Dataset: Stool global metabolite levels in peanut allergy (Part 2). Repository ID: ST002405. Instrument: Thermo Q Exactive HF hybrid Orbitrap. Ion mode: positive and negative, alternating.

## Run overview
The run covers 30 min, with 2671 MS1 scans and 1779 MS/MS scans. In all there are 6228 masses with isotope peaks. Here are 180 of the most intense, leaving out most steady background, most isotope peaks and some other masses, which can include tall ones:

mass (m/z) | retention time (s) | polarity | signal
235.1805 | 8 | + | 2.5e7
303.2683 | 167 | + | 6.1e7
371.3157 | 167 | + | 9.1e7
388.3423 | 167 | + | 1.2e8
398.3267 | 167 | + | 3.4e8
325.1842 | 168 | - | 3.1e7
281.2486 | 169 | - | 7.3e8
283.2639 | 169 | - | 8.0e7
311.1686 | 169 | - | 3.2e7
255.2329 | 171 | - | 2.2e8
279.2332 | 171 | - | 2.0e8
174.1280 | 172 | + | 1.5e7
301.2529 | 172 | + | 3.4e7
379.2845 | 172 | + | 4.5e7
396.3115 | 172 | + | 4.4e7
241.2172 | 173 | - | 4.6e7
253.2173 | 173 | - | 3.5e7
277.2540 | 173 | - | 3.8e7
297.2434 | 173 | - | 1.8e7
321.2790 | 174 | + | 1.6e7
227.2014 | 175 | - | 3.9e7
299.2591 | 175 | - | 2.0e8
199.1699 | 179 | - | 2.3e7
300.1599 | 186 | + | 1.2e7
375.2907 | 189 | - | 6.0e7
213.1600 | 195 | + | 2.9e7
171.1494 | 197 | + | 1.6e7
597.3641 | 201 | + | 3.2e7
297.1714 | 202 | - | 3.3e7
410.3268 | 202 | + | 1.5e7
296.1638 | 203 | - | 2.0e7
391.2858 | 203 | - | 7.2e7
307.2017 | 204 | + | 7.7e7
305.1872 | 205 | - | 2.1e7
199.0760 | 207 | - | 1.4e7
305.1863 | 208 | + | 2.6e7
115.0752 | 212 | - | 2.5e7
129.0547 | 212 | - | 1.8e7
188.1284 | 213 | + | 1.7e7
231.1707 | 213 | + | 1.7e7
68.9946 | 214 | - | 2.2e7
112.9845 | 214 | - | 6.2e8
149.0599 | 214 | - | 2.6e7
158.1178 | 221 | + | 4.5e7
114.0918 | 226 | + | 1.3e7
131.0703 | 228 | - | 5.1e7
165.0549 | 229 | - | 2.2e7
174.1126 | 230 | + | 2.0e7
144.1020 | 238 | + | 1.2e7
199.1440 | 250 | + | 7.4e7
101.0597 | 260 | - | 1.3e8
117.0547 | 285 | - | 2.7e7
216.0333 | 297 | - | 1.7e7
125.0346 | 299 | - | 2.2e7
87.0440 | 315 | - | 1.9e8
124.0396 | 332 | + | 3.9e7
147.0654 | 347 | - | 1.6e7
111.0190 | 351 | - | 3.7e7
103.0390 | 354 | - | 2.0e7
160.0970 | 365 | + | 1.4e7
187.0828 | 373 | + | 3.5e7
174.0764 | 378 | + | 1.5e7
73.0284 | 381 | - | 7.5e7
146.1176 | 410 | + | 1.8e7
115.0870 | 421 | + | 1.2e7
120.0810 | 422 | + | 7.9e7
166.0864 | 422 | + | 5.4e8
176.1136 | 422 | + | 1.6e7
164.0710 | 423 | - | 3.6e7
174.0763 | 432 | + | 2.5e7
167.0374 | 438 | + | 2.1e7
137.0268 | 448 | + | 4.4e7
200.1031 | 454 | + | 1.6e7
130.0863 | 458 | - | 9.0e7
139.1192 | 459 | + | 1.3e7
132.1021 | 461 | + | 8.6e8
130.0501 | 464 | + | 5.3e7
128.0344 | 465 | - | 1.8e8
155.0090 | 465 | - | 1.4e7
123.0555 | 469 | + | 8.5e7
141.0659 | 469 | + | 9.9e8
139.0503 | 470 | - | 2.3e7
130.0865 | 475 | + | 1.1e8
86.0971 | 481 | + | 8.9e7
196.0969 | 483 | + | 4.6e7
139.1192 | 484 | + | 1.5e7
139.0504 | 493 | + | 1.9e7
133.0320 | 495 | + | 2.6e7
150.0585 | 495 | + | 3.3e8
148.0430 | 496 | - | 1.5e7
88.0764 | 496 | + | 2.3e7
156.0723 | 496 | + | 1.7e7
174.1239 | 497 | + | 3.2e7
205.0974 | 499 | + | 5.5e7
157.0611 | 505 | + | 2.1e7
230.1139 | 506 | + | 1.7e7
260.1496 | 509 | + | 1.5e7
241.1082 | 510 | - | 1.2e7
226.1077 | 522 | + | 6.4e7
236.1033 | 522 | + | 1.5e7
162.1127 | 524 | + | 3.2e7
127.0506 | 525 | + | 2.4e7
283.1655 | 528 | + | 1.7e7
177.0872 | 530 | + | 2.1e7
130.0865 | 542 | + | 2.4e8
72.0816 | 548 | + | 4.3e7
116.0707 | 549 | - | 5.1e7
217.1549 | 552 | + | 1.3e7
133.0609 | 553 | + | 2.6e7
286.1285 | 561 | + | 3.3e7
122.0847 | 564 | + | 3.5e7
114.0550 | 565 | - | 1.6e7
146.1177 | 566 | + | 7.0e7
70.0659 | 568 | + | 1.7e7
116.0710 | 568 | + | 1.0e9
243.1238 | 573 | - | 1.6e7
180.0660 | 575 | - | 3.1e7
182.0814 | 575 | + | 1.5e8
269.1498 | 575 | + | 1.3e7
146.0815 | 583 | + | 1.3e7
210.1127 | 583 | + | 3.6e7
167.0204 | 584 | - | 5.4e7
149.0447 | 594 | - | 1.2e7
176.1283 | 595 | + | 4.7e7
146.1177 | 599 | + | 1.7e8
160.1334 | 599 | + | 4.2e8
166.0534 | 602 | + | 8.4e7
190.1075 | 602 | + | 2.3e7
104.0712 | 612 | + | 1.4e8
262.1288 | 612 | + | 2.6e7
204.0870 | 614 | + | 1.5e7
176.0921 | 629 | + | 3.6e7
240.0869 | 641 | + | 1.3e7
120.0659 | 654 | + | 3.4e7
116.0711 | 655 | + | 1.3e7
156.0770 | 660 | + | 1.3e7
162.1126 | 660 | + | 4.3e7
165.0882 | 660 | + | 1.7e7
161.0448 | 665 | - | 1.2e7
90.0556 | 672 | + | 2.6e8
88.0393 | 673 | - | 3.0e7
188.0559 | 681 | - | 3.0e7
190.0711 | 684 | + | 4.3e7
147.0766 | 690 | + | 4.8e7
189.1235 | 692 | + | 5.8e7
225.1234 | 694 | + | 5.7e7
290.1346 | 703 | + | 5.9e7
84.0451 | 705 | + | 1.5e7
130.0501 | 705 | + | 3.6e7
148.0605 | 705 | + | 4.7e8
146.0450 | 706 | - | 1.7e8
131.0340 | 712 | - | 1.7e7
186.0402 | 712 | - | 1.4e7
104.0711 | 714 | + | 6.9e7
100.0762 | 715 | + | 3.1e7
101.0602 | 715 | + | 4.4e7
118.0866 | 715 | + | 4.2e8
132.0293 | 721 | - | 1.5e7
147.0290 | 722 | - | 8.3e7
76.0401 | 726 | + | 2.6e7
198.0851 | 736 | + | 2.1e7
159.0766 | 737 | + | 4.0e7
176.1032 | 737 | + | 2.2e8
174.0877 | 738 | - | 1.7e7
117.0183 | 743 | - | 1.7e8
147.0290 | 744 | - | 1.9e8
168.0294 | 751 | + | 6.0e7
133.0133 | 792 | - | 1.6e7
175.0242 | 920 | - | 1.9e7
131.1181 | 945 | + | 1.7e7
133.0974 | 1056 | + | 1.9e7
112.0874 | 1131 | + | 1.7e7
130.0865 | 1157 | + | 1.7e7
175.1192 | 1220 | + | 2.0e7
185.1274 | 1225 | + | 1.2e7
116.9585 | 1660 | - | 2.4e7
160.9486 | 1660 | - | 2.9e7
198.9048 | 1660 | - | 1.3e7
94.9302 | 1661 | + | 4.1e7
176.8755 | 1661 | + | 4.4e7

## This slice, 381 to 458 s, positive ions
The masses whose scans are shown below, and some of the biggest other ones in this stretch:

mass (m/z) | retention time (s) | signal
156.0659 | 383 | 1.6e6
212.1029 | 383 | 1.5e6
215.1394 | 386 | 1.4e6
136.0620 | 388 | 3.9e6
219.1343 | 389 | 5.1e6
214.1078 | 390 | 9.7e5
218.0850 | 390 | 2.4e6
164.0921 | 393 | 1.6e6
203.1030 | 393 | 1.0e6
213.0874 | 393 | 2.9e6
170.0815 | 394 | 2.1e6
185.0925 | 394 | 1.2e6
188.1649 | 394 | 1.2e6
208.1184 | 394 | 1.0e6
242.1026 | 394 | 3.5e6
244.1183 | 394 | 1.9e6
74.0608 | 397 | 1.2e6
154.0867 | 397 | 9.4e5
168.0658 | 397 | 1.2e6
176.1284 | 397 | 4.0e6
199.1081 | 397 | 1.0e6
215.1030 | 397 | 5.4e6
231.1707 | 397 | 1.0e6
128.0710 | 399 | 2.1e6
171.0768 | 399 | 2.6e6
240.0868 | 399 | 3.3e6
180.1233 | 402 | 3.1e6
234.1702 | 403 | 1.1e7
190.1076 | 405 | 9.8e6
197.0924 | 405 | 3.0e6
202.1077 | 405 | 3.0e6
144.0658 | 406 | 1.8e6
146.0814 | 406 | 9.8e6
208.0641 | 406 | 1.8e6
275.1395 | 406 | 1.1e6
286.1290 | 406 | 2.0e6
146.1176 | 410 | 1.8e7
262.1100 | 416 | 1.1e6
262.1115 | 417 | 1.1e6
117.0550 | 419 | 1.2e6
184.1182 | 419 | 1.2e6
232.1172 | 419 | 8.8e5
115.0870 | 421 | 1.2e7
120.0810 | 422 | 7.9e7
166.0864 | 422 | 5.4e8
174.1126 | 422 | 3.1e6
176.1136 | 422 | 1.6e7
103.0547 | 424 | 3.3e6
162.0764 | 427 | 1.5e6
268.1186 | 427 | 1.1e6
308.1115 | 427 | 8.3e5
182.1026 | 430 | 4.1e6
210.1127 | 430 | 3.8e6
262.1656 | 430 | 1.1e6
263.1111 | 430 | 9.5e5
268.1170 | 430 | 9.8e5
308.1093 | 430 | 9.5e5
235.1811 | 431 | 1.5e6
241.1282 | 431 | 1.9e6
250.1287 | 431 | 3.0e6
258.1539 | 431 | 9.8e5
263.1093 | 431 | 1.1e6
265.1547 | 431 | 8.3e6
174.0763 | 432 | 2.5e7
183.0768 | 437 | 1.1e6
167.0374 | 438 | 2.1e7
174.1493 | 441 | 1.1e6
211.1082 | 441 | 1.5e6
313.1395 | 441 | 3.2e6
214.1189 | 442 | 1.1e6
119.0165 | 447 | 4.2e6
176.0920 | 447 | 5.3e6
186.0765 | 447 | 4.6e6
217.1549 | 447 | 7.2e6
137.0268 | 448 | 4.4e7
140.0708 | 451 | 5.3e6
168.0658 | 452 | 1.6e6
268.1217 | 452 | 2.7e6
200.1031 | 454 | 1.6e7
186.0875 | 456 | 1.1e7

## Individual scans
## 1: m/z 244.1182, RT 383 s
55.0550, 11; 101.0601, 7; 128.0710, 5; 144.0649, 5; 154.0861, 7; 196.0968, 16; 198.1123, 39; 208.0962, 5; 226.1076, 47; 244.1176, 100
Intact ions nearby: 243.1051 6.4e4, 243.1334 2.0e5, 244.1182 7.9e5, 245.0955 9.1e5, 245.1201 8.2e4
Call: Composition C11H18NO5+; not identified further. Estimated probability 0.95.
Annotated peaks:
244.1176 = C11H18NO5+ precursor
226.1076 = C11H16NO4+ loss of H2O
208.0962 = C11H14NO3+ loss of 2 H2O
198.1123 = C10H16NO3+ loss of CH2O2
196.0968 = C10H14NO3+ loss of CH4O2
154.0861 = C8H12NO2+ loss of C3H6O3
144.0649 = C6H10NO3+ loss of C5H8O2
128.0710 = C6H10NO2+ loss of C5H8O3
101.0601 = C5H9O2+ loss of C6H9NO3
55.0550 = C4H7+ loss of C7H11NO5

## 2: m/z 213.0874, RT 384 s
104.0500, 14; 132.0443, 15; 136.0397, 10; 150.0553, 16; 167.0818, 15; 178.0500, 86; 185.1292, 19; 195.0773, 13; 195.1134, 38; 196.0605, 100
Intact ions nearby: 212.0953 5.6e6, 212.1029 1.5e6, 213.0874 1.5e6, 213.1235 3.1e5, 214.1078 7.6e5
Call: Composition C9H13N2O4+; not identified further. Estimated probability 1.00.
Annotated peaks:
196.0605 = C9H10NO4+ loss of NH3
195.0773 = C9H11N2O3+ loss of H2O
178.0500 = C9H8NO3+ loss of H2O + NH3
167.0818 = C8H11N2O2+ loss of CH2O2
150.0553 = C8H8NO2+ loss of CH5NO2
136.0397 = C7H6NO2+ loss of C2H7NO2
132.0443 = C8H6NO+
104.0500 = C7H6N+ loss of C2H7NO4

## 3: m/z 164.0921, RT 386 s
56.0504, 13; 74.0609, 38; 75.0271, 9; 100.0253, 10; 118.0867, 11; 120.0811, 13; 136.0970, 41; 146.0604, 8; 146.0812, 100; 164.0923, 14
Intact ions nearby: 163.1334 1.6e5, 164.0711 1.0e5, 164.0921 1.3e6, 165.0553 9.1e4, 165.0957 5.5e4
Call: Likely formula C6H13NO4 ([M+H]+, ion C6H14NO4+). Estimated probability 0.97.
Annotated peaks:
164.0923 = C6H14NO4+ precursor
146.0812 = C6H12NO3+ loss of H2O
136.0970 = C5H14NO3+ loss of CO
118.0867 = C5H12NO2+ loss of CH2O2
74.0609 = C3H8NO+ loss of C3H6O3
56.0504 = C3H6N+ loss of C3H8O4
Ranked candidates for C6H13NO4 [M+H]+:
N-(2,3-dihydroxypropyl)-N-(2-hydroxyethyl)formamide, O=CN(CCO)CC(O)CO, p=0.28
not listed, p=0.72

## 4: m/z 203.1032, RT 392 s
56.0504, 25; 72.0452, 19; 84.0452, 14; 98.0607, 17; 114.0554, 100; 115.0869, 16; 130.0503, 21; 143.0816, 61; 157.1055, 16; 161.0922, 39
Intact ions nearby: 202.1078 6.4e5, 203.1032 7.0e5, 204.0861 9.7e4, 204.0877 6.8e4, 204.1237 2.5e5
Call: Likely formula C8H14N2O4 ([M+H]+, ion C8H15N2O4+). Estimated probability 0.91.
Annotated peaks:
161.0922 = C6H13N2O3+ loss of C2H2O
143.0816 = C6H11N2O2+ loss of C2H4O2
130.0503 = C5H8NO3+ loss of C3H7NO
115.0869 = C5H11N2O+ loss of C3H4O3
114.0554 = C5H8NO2+ loss of C3H7NO2
98.0607 = C5H8NO+ loss of C3H7NO3
84.0452 = C4H6NO+ loss of C4H9NO3
72.0452 = C3H6NO+ loss of C5H9NO3
56.0504 = C3H6N+ loss of C5H9NO4
Ranked candidates for C8H14N2O4 [M+H]+:
2-(3-acetamidopropanoylamino)propanoic acid, CC(=O)NCCC(=O)NC(C)C(=O)O (in silico), p=0.14
not listed, p=0.86

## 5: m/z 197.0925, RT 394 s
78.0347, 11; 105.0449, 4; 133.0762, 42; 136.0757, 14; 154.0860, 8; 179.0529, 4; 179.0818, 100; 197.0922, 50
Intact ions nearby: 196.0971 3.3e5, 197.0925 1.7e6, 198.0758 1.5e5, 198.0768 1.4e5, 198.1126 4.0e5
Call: Composition C9H13N2O3+; not identified further. Estimated probability 0.98.
Annotated peaks:
197.0922 = C9H13N2O3+ precursor
179.0818 = C9H11N2O2+ loss of H2O
154.0860 = C8H12NO2+ loss of HNCO
136.0757 = C8H10NO+ loss of CH3NO2
133.0762 = C8H9N2+ loss of CH2O2 + H2O
78.0347 = C5H4N+ loss of C4H9NO3
Ranked candidates for C9H12N2O3 [M+H]+:
4-(1H-pyrrole-2-carbonylamino)butanoic acid, O=C(O)CCCNC(=O)c1ccc[nH]1, p=0.18
not listed, p=0.82

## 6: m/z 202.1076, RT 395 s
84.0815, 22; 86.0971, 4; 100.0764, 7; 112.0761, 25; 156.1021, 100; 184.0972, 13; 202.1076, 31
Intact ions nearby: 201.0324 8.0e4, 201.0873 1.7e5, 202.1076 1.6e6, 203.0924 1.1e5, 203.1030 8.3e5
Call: Composition C9H16NO4+; not identified further. Estimated probability 0.99.
Annotated peaks:
202.1076 = C9H16NO4+ precursor
184.0972 = C9H14NO3+ loss of H2O
156.1021 = C8H14NO2+ loss of CH2O2
112.0761 = C6H10NO+ loss of C3H6O3
100.0764 = C5H10NO+ loss of C4H6O3
84.0815 = C5H10N+ loss of C4H6O4

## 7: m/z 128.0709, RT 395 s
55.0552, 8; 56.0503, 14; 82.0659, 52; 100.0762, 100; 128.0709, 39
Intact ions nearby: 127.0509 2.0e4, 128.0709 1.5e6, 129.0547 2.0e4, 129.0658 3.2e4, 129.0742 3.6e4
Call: Elutes with scan 1, whose fragments include this mass, so it may be a piece formed before the scan. Without that clue: Composition C6H10NO2+; not identified further. Estimated probability 1.00.
Annotated peaks:
128.0709 = C6H10NO2+ precursor
100.0762 = C5H10NO+ loss of CO
82.0659 = C5H8N+ loss of CH2O2
56.0503 = C3H6N+ loss of C3H4O2
55.0552 = C4H7+ loss of C2H3NO2

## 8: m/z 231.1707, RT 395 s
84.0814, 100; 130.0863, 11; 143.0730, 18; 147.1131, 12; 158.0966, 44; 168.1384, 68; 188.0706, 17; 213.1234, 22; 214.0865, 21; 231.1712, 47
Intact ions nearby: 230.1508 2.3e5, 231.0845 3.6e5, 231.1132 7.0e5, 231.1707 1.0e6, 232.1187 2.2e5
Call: Likely formula C11H22N2O3 ([M+H]+, ion C11H23N2O3+). Estimated probability 0.75. Class: Carboxylic acids and derivatives. The spectrum may be mixed.
Annotated peaks:
231.1712 = C11H23N2O3+ precursor
168.1384 = C10H18NO+ loss of CH5NO2
147.1131 = C6H15N2O2+ loss of C5H8O
130.0863 = C6H12NO2+ loss of C5H11NO
84.0814 = C5H10N+ loss of C6H13NO3

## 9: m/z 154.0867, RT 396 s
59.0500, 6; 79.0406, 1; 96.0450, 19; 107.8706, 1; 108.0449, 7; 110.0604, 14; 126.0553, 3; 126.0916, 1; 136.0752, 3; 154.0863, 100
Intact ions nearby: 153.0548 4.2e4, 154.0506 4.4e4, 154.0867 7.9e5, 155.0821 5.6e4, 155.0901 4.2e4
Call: This mass peaks at the same time as that of scan 1, whose fragments include this mass, so it may be a piece formed before the scan. From this scan alone: Composition C8H12NO2+; not identified further. Estimated probability 1.00.
Annotated peaks:
154.0863 = C8H12NO2+ precursor
136.0752 = C8H10NO+ loss of H2O
126.0916 = C7H12NO+ loss of CO
126.0553 = C6H8NO2+ loss of C2H4
110.0604 = C6H8NO+ loss of C2H4O
108.0449 = C6H6NO+ loss of C2H6O
96.0450 = C5H6NO+ loss of C3H6O
59.0500 = C3H7O+ loss of C5H5NO

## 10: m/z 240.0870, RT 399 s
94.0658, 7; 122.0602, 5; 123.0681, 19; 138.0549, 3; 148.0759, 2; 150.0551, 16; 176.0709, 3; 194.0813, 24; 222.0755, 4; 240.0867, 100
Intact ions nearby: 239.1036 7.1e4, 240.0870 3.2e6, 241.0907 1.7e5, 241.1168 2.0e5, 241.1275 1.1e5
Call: Likely formula C11H13NO5 ([M+H]+, ion C11H14NO5+). Estimated probability 0.82.
Annotated peaks:
240.0867 = C11H14NO5+ precursor
222.0755 = C11H12NO4+ loss of H2O
194.0813 = C10H12NO3+ loss of CH2O2
176.0709 = C10H10NO2+ loss of CH2O2 + H2O
150.0551 = C8H8NO2+ loss of C3H6O3
148.0759 = C9H10NO+ loss of C2H4O4
138.0549 = C7H8NO2+ loss of C4H6O3
123.0681 = C7H9NO+•
122.0602 = C7H8NO+ loss of C4H6O4
94.0658 = C6H8N+ loss of C5H6O5

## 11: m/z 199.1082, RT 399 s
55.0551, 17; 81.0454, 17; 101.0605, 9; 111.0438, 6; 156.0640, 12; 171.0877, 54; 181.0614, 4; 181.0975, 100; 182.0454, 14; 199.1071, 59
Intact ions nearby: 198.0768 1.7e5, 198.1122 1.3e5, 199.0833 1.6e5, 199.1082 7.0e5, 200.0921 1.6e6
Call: Composition C9H15N2O3+; not identified further. Estimated probability 0.91.
Annotated peaks:
199.1071 = C9H15N2O3+ precursor
181.0975 = C9H13N2O2+ loss of H2O
111.0438 = C6H7O2+ loss of C3H8N2O
101.0605 = C5H9O2+ loss of C4H6N2O
81.0454 = C4H5N2+ loss of C5H10O3
55.0551 = C4H7+ loss of C5H8N2O3

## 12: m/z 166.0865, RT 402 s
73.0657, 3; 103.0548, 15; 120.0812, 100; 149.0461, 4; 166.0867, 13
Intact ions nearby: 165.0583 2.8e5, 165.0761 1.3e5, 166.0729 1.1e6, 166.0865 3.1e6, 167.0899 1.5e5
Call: Putatively Phenylalanine (C9H11NO2, [M+H]+): NC(Cc1ccccc1)C(=O)O.
Annotated peaks:
166.0867 = C9H12NO2+ precursor
120.0812 = C8H10N+ loss of CH2O2
103.0548 = C8H7+ loss of CH5NO2

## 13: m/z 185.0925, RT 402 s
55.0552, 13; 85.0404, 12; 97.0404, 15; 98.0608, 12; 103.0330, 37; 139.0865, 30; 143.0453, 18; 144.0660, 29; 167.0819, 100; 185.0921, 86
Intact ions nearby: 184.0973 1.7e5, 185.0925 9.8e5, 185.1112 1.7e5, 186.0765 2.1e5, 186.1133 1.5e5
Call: Composition C8H13N2O3+; not identified further. Estimated probability 0.99.
Annotated peaks:
185.0921 = C8H13N2O3+ precursor
167.0819 = C8H11N2O2+ loss of H2O
144.0660 = C6H10NO3+ loss of C2H3N
143.0453 = C5H7N2O3+ loss of C3H6
139.0865 = C7H11N2O+ loss of CH2O2
98.0608 = C5H8NO+ loss of C3H5NO2
97.0404 = C4H5N2O+ loss of C4H8O2
85.0404 = C3H5N2O+ loss of C5H8O2
55.0552 = C4H7+ loss of C4H6N2O3

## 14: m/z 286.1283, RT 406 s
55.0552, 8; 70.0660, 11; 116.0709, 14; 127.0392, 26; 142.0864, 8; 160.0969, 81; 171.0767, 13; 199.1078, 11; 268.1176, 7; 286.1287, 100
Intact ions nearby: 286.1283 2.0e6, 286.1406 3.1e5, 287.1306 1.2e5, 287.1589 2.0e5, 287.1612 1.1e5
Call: Ion C13H20NO6+; neutral C13H19NO6, RDBE 5; structure open.
Annotated peaks:
286.1287 = C13H20NO6+ precursor
268.1176 = C13H18NO5+ loss of H2O
160.0969 = C7H14NO3+ loss of C6H6O3
142.0864 = C7H12NO2+ loss of C6H8O4
127.0392 = C6H7O3+ loss of C7H13NO3
116.0709 = C5H10NO2+ loss of C8H10O4
70.0660 = C4H8N+
55.0552 = C4H7+

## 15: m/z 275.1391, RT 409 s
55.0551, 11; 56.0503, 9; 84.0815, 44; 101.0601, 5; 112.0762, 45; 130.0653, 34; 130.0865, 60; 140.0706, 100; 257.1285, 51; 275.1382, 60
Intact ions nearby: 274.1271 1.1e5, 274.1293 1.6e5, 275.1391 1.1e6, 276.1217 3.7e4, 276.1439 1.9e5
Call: Likely formula C15H18N2O3 ([M+H]+, ion C15H19N2O3+). Estimated probability 0.95.
Annotated peaks:
275.1382 = C15H19N2O3+ precursor
257.1285 = C15H17N2O2+ loss of H2O
140.0706 = C7H10NO2+ loss of C8H9NO
130.0865 = C6H12NO2+ loss of C9H7NO
130.0653 = C9H8N+ loss of C6H11NO3
112.0762 = C6H10NO+ loss of C9H9NO2
101.0601 = C5H9O2+ loss of C10H10N2O
84.0815 = C5H10N+ loss of C10H9NO3
56.0503 = C3H6N+
55.0551 = C4H7+
Ranked candidates for C15H18N2O3 [M+H]+:
O=C(O)CCCCNCC(=O)c1c[nH]c2ccccc12 (in silico), p=0.10
not listed, p=0.90

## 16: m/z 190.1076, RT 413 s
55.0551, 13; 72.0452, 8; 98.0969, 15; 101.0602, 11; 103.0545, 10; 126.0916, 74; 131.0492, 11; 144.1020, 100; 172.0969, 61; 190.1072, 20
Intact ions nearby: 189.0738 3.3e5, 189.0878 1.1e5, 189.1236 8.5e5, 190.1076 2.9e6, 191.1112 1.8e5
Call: Composition C8H16NO4+; not identified further. Estimated probability 1.00.
Annotated peaks:
190.1072 = C8H16NO4+ precursor
172.0969 = C8H14NO3+ loss of H2O
144.1020 = C7H14NO2+ loss of CH2O2
126.0916 = C7H12NO+ loss of CH2O2 + H2O
101.0602 = C5H9O2+ loss of C3H7NO2
98.0969 = C6H12N+ loss of C2H4O4
72.0452 = C3H6NO+ loss of C5H10O3
55.0551 = C4H7+ loss of C4H9NO4

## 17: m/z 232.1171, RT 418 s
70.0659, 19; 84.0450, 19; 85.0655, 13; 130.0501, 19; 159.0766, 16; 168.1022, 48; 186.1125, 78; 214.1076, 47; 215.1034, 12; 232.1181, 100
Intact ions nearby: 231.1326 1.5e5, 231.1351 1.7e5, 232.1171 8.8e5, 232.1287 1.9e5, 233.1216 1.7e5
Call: Composition C10H18NO5+; not identified further. Estimated probability 1.00. Class: Carboxylic acids and derivatives.
Annotated peaks:
232.1181 = C10H18NO5+ precursor
214.1076 = C10H16NO4+ loss of H2O
186.1125 = C9H16NO3+ loss of CH2O2
168.1022 = C9H14NO2+ loss of CH2O2 + H2O
130.0501 = C5H8NO3+ loss of C5H10O2
85.0655 = C5H9O+ loss of C5H9NO4
84.0450 = C4H6NO+ loss of C6H12O4
70.0659 = C4H8N+ loss of C6H10O5

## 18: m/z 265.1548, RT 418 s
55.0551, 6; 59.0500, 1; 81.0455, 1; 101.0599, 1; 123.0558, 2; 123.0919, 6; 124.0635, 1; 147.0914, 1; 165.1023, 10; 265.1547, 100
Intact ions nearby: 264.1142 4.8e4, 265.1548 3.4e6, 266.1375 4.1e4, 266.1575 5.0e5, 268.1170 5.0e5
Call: Composition C14H21N2O3+; not identified further. Estimated probability 0.97.
Annotated peaks:
265.1547 = C14H21N2O3+ precursor
165.1023 = C9H13N2O+ loss of C5H8O2
147.0914 = C9H11N2+ loss of C5H10O3
124.0635 = C6H8N2O+•
123.0919 = C7H11N2+ loss of C7H10O3
123.0558 = C6H7N2O+ loss of C8H14O2
101.0599 = C5H9O2+ loss of C9H12N2O
81.0455 = C4H5N2+ loss of C10H16O3
59.0500 = C3H7O+
55.0551 = C4H7+

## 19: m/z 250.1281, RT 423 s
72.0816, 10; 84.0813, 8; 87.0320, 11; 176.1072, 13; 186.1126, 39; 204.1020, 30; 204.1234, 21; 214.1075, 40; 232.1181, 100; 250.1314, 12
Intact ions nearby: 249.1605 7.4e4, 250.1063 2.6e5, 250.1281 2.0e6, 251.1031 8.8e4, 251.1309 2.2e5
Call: Likely formula C10H19NO6 ([M+H]+, ion C10H20NO6+). Estimated probability 0.95. Class: Carboxylic acids and derivatives.
Annotated peaks:
250.1314 = C10H20NO6+ precursor
232.1181 = C10H18NO5+ loss of H2O
214.1075 = C10H16NO4+ loss of 2 H2O
204.1234 = C9H18NO4+ loss of CH2O2
186.1126 = C9H16NO3+ loss of CH2O2 + H2O
84.0813 = C5H10N+ loss of C5H10O6
72.0816 = C4H10N+ loss of C6H10O6
Ranked candidates for C10H19NO6 [M+H]+:
CC(C)C(NCC1(O)OCC(O)C1O)C(=O)O (in silico), p=0.14
CC(C)C(NCC(=O)C(O)C(O)CO)C(=O)O, p=0.13
O=C(O)CCCCNCC1(O)OCC(O)C1O, p=0.04
not listed, p=0.69

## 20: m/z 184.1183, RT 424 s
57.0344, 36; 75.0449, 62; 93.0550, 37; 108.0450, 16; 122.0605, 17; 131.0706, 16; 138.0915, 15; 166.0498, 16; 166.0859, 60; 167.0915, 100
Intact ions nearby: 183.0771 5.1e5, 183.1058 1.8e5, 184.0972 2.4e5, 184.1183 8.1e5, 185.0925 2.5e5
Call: Likely formula C6H14O5 ([M+NH4]+, ion C6H18NO5+). Estimated probability 0.93.
Annotated peaks:
167.0915 = C6H15O5+ loss of NH3
131.0706 = C6H11O3+ loss of 2 H2O + NH3
93.0550 = C3H9O3+ loss of C3H9NO2
75.0449 = C3H7O2+
57.0344 = C3H5O+
Ranked candidates for C6H14O5 [M+NH4]+:
Diglycerol, OCC(O)COCC(O)CO, p=0.48
not listed, p=0.52

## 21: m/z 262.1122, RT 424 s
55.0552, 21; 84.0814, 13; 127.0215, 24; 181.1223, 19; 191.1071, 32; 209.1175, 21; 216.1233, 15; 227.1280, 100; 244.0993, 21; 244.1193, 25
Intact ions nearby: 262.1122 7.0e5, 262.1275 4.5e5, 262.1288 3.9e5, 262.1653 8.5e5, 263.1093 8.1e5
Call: By mass alone: 84.0814 C5H10N+, 55.0552 C4H7+. Formula: undetermined. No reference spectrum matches. The spectrum may be mixed.

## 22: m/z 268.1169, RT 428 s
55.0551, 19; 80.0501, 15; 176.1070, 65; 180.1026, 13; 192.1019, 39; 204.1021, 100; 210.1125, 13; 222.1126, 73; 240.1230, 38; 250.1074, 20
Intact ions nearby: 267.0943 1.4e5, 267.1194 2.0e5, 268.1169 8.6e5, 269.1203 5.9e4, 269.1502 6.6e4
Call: Precursor loses H2O to 250.1074, CO to 240.1230, CH2O2 to 222.1126, CH2O2 + H2O to 204.1021. By mass alone: 80.0501 C5H6N+, 55.0551 C4H7+. Formula: undetermined. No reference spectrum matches.

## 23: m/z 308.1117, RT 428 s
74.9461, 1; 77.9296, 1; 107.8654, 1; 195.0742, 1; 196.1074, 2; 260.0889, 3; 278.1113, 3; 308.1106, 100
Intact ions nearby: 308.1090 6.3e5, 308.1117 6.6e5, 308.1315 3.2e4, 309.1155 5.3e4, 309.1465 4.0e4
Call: Likely formula C13H19NO6 ([M+Na]+, ion C13H19NNaO6+). Another ion of the same compound would help confirm this. Estimated probability 0.83. The spectrum may be mixed.
Annotated peaks:
308.1106 = C13H19NNaO6+ precursor
260.0889 = C12H15NNaO4+ loss of CH4O2

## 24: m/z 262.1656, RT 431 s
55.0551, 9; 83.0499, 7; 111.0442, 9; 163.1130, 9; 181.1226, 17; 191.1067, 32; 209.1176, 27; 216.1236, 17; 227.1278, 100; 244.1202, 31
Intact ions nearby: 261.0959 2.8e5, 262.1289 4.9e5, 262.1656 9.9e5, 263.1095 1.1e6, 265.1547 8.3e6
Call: Likely formula C12H20O5 ([M+NH4]+, ion C12H24NO5+). Estimated probability 0.91.
Annotated peaks:
227.1278 = C12H19O4+ loss of H2O + NH3
216.1236 = C10H18NO4+ loss of C2H6O
209.1176 = C12H17O3+ loss of 2 H2O + NH3
191.1067 = C12H15O2+
181.1226 = C11H17O2+
163.1130 = C11H15O+
111.0442 = C6H7O2+
83.0499 = C5H7O+ loss of C7H17NO4
55.0551 = C4H7+

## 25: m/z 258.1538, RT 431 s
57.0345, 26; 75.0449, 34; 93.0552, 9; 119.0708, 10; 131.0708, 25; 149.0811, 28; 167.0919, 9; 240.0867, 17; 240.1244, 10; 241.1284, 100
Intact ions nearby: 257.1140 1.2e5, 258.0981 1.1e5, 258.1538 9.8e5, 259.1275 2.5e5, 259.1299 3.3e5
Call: Likely formula C9H20O7 ([M+NH4]+, ion C9H24NO7+). Estimated probability 0.99.
Annotated peaks:
241.1284 = C9H21O7+ loss of NH3
167.0919 = C6H15O5+ loss of C3H9NO2
149.0811 = C6H13O4+
131.0708 = C6H11O3+
119.0708 = C5H11O3+
93.0552 = C3H9O3+ loss of C6H15NO4
75.0449 = C3H7O2+
57.0345 = C3H5O+

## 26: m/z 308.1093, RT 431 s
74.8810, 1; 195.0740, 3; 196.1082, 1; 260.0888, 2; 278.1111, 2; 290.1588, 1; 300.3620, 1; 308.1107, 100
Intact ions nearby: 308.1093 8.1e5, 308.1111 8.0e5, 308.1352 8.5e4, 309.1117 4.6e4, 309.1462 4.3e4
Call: Best ion formula, uncertain: C13H19NNaO6+. Another ion of the same compound would help confirm this. Estimated probability 0.71. The spectrum may be mixed.
Annotated peaks:
308.1107 = C13H19NNaO6+ precursor
260.0888 = C12H15NNaO4+ loss of CH4O2

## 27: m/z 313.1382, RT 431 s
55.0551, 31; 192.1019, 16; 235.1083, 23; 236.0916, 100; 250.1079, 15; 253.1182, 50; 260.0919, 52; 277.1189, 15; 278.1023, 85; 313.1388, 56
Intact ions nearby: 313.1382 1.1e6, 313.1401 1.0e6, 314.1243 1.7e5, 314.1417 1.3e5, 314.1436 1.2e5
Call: Likely formula C14H20N2O6 ([M+H]+, ion C14H21N2O6+). Estimated probability 0.81.
Annotated peaks:
313.1388 = C14H21N2O6+ precursor
278.1023 = C14H16NO5+ loss of H2O + NH3
277.1189 = C14H17N2O4+ loss of 2 H2O
260.0919 = C14H14NO4+ loss of 2 H2O + NH3
253.1182 = C12H17N2O4+ loss of C2H4O2
250.1079 = C13H16NO4+ loss of CH5NO2
236.0916 = C12H14NO4+ loss of C2H7NO2
235.1083 = C12H15N2O3+ loss of C2H6O3
192.1019 = C11H14NO2+ loss of C3H7NO4
55.0551 = C4H7+

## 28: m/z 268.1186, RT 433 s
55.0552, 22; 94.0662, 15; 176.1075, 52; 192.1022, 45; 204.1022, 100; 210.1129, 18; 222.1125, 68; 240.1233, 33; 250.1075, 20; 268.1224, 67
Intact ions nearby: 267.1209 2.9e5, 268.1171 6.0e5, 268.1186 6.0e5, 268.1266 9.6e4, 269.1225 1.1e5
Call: Precursor loses CO to 240.1233, CH2O2 to 222.1125, CH2O2 + H2O to 204.1022. Candidate ion formulas, none certain: C13H18NO5+ 0.96. If right, neutral C13H17NO5, [M+H]+. Assuming C13H18NO5+: assigned product ions: 250.1075 C13H16NO4+, 240.1233 C12H18NO4+, 222.1125 C12H16NO3+, 210.1129 C11H16NO3+, 204.1022 C12H14NO2+, 192.1022 C11H14NO2+, 176.1075 C11H14NO+, 94.0662 C6H8N+, 55.0552 C4H7+. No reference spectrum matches. The spectrum may be mixed.

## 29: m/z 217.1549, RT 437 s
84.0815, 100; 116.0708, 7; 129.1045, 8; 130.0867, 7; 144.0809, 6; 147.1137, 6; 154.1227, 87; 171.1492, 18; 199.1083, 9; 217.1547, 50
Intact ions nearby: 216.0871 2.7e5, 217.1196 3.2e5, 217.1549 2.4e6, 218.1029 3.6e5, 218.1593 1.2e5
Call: Likely formula C10H20N2O3 ([M+H]+, ion C10H21N2O3+). Estimated probability 0.96. Class: Carboxylic acids and derivatives.
Annotated peaks:
217.1547 = C10H21N2O3+ precursor
171.1492 = C9H19N2O+ loss of CH2O2
154.1227 = C9H16NO+ loss of CH5NO2
147.1137 = C6H15N2O2+ loss of C4H6O
130.0867 = C6H12NO2+ loss of C4H9NO
116.0708 = C5H10NO2+ loss of C5H11NO
84.0815 = C5H10N+ loss of C5H11NO3

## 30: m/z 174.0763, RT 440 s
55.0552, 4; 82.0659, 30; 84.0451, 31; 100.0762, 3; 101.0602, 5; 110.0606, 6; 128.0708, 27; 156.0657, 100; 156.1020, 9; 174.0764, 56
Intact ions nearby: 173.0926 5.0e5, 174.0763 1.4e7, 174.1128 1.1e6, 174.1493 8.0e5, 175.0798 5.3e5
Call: Likely formula C7H11NO4 ([M+H]+, ion C7H12NO4+). Estimated probability 0.70.
Annotated peaks:
174.0764 = C7H12NO4+ precursor
156.0657 = C7H10NO3+ loss of H2O
128.0708 = C6H10NO2+ loss of CH2O2
110.0606 = C6H8NO+ loss of CH2O2 + H2O
101.0602 = C5H9O2+ loss of C2H3NO2
84.0451 = C4H6NO+ loss of C3H6O3
82.0659 = C5H8N+ loss of C2H4O4
Ranked candidates for C7H11NO4 [M+H]+:
1-(2-hydroxyethyl)-5-oxopyrrolidine-2-carboxylic acid, O=C(O)C1CCC(=O)N1CCO, p=0.17
4-amino-5,6-dioxoheptanoic acid, CC(=O)C(=O)C(N)CCC(=O)O, p=0.04
CC(=O)C(=O)NCCCC(=O)O (in silico), p=0.03
not listed, p=0.76

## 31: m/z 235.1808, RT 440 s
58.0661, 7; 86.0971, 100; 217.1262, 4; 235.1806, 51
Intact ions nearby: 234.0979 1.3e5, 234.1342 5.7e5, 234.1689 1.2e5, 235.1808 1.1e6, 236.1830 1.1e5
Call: Likely formula C14H22N2O ([M+H]+, ion C14H23N2O+). Estimated probability 0.88.
Annotated peaks:
235.1806 = C14H23N2O+ precursor
86.0971 = C5H12N+ loss of C9H11NO
58.0661 = C3H8N+ loss of C11H15NO
Ranked candidates for C14H22N2O [M+H]+:
2-(diethylamino)-N-(2-phenylethyl)acetamide, CCN(CC)CC(=O)NCCc1ccccc1, p=0.10
not listed, p=0.90

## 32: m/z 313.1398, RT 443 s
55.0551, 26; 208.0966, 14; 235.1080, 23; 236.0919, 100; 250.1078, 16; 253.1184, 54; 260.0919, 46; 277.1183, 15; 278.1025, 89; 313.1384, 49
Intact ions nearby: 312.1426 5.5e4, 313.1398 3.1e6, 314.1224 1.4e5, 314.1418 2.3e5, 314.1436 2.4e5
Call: Likely formula C14H20N2O6 ([M+H]+, ion C14H21N2O6+). Estimated probability 0.82.
Annotated peaks:
313.1384 = C14H21N2O6+ precursor
278.1025 = C14H16NO5+ loss of H2O + NH3
277.1183 = C14H17N2O4+ loss of 2 H2O
260.0919 = C14H14NO4+ loss of 2 H2O + NH3
253.1184 = C12H17N2O4+ loss of C2H4O2
250.1078 = C13H16NO4+ loss of CH5NO2
236.0919 = C12H14NO4+ loss of C2H7NO2
235.1080 = C12H15N2O3+ loss of C2H6O3
208.0966 = C11H14NO3+ loss of C3H7NO3
55.0551 = C4H7+

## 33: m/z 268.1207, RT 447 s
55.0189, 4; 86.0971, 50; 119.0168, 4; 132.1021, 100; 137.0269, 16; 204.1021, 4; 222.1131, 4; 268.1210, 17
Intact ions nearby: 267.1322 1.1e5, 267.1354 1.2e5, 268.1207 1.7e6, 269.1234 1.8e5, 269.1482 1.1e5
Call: By mass alone: 86.0971 C5H12N+. Commonly read as 86.0971 (leucine or isoleucine immonium), though other structures fit. Candidate ion formulas, none certain: C10H22NO5S+ 0.34; C12H19N3O2P+ 0.17. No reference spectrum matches.

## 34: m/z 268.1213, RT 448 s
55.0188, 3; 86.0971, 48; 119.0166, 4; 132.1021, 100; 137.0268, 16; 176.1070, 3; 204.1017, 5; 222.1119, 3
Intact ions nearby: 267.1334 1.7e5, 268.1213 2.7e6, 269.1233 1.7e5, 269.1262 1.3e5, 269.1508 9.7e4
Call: Candidate ion formulas, none certain: C10H22NO5S+ 0.60; C12H19N3O2P+ 0.23. If right, neutral C10H21NO5S, [M+H]+. Assuming C10H22NO5S+: fragments: 137.0268 C4H9O3S+, 132.1021 C6H14NO2+, 86.0971 C5H12N+. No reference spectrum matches.

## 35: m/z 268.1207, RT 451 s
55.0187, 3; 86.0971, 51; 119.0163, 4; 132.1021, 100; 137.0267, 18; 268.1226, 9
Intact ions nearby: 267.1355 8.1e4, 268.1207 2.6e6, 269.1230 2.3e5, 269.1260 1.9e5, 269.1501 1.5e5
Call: Candidate ion formulas, none certain: C10H22NO5S+ 0.63. If right, neutral C10H21NO5S, [M+H]+. Assuming C10H22NO5S+: fragments: 137.0267 C4H9O3S+, 132.1021 C6H14NO2+, 86.0971 C5H12N+. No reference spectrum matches.

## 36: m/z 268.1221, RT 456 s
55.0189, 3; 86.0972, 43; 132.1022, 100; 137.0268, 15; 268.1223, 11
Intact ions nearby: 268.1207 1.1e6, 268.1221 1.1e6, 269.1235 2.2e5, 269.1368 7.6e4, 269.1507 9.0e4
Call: By mass alone: 86.0972 C5H12N+. Commonly read as 86.0972 (leucine or isoleucine immonium), though other structures fit. Candidate ion formulas, none certain: C10H22NO5S+ 0.33. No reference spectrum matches.

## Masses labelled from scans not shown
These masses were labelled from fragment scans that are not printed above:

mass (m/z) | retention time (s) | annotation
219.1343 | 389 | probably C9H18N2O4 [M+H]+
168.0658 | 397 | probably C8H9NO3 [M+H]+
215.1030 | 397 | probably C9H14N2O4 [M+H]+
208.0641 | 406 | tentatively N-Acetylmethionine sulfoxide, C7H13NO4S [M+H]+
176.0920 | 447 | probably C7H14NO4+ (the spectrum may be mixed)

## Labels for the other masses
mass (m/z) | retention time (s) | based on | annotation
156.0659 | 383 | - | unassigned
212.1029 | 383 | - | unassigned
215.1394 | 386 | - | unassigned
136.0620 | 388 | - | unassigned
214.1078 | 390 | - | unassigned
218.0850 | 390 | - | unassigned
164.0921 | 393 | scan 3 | probably C6H13NO4 [M+H]+
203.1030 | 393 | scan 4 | probably C8H14N2O4 [M+H]+
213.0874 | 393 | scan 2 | C9H13N2O4+
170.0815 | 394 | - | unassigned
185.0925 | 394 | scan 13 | C8H13N2O3+
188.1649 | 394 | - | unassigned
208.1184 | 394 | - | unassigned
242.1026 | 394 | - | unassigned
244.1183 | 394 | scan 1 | C11H18NO5+
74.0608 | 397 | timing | probably an in-source fragment of the molecule that gives 164.0921 (C6H13NO4)
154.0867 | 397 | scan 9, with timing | C8H12NO2+, probably an in-source fragment of the molecule that gives 244.1183 (C11H18NO5+)
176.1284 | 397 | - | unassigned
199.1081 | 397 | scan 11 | C9H15N2O3+
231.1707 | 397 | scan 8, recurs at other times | probably C11H22N2O3 [M+H]+ (the spectrum may be mixed) (perhaps background, or a peak's tail)
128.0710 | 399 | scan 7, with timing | C6H10NO2+, probably an in-source fragment of the molecule that gives 244.1183 (C11H18NO5+)
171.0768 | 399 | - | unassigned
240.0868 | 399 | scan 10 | probably C11H13NO5 [M+H]+
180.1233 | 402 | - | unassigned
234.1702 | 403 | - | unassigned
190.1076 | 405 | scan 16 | C8H16NO4+
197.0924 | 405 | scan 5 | C9H13N2O3+
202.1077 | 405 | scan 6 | C9H16NO4+
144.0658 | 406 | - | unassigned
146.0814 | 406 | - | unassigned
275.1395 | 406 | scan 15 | probably C15H18N2O3 [M+H]+
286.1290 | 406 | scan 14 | C13H20NO6+
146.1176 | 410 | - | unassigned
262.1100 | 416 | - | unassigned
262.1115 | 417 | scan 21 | unassigned
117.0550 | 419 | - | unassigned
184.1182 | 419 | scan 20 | probably C6H14O5 [M+NH4]+
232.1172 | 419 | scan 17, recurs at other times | C10H18NO5+ (perhaps background, or a peak's tail)
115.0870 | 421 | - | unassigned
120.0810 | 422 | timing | probably an in-source fragment of the molecule that gives 166.0864 (putatively Phenylalanine)
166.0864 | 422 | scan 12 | putatively Phenylalanine, C9H11NO2 [M+H]+
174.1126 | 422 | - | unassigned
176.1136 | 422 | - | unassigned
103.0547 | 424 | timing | probably an in-source fragment of the molecule that gives 166.0864 (putatively Phenylalanine)
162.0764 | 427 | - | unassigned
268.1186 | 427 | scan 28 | unassigned
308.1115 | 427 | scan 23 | probably C13H19NO6 [M+Na]+ (the spectrum may be mixed)
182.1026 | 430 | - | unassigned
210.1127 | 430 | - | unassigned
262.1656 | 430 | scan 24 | probably C12H20O5 [M+NH4]+
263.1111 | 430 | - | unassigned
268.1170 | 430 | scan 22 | unassigned
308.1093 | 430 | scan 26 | tentatively C13H19NNaO6+ (the spectrum may be mixed)
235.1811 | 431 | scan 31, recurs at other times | probably C14H22N2O [M+H]+ (perhaps background, or a peak's tail)
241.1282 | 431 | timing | probably [M+H]+ of the molecule that gives 258.1539 (C9H20O7)
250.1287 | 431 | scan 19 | probably C10H19NO6 [M+H]+
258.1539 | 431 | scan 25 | probably C9H20O7 [M+NH4]+
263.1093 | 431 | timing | probably [M+Na]+ of the molecule that gives 258.1539 (C9H20O7)
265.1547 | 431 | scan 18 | C14H21N2O3+
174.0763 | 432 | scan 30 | probably C7H11NO4 [M+H]+
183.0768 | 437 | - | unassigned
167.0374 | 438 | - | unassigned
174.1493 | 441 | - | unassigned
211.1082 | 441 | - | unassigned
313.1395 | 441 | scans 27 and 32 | probably C14H20N2O6 [M+H]+
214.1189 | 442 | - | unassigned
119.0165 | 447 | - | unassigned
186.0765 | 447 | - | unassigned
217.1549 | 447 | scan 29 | probably C10H20N2O3 [M+H]+
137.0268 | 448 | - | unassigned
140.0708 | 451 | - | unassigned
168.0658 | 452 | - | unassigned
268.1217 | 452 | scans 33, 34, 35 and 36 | unassigned
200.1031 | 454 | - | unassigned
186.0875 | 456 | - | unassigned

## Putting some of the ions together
- At 393 s, 2 masses probably come from one molecule, C6H13NO4: 164.0921 [M+H]+ and 74.0608 fragment.
- At 422 s, 3 masses probably come from one molecule, putatively Phenylalanine (C9H11NO2): 166.0864 [M+H]+, 103.0547 fragment and 120.0810 fragment.
- At 431 s, 3 masses probably come from one molecule, C9H20O7: 258.1539 [M+NH4]+, 241.1282 [M+H]+ and 263.1093 [M+Na]+.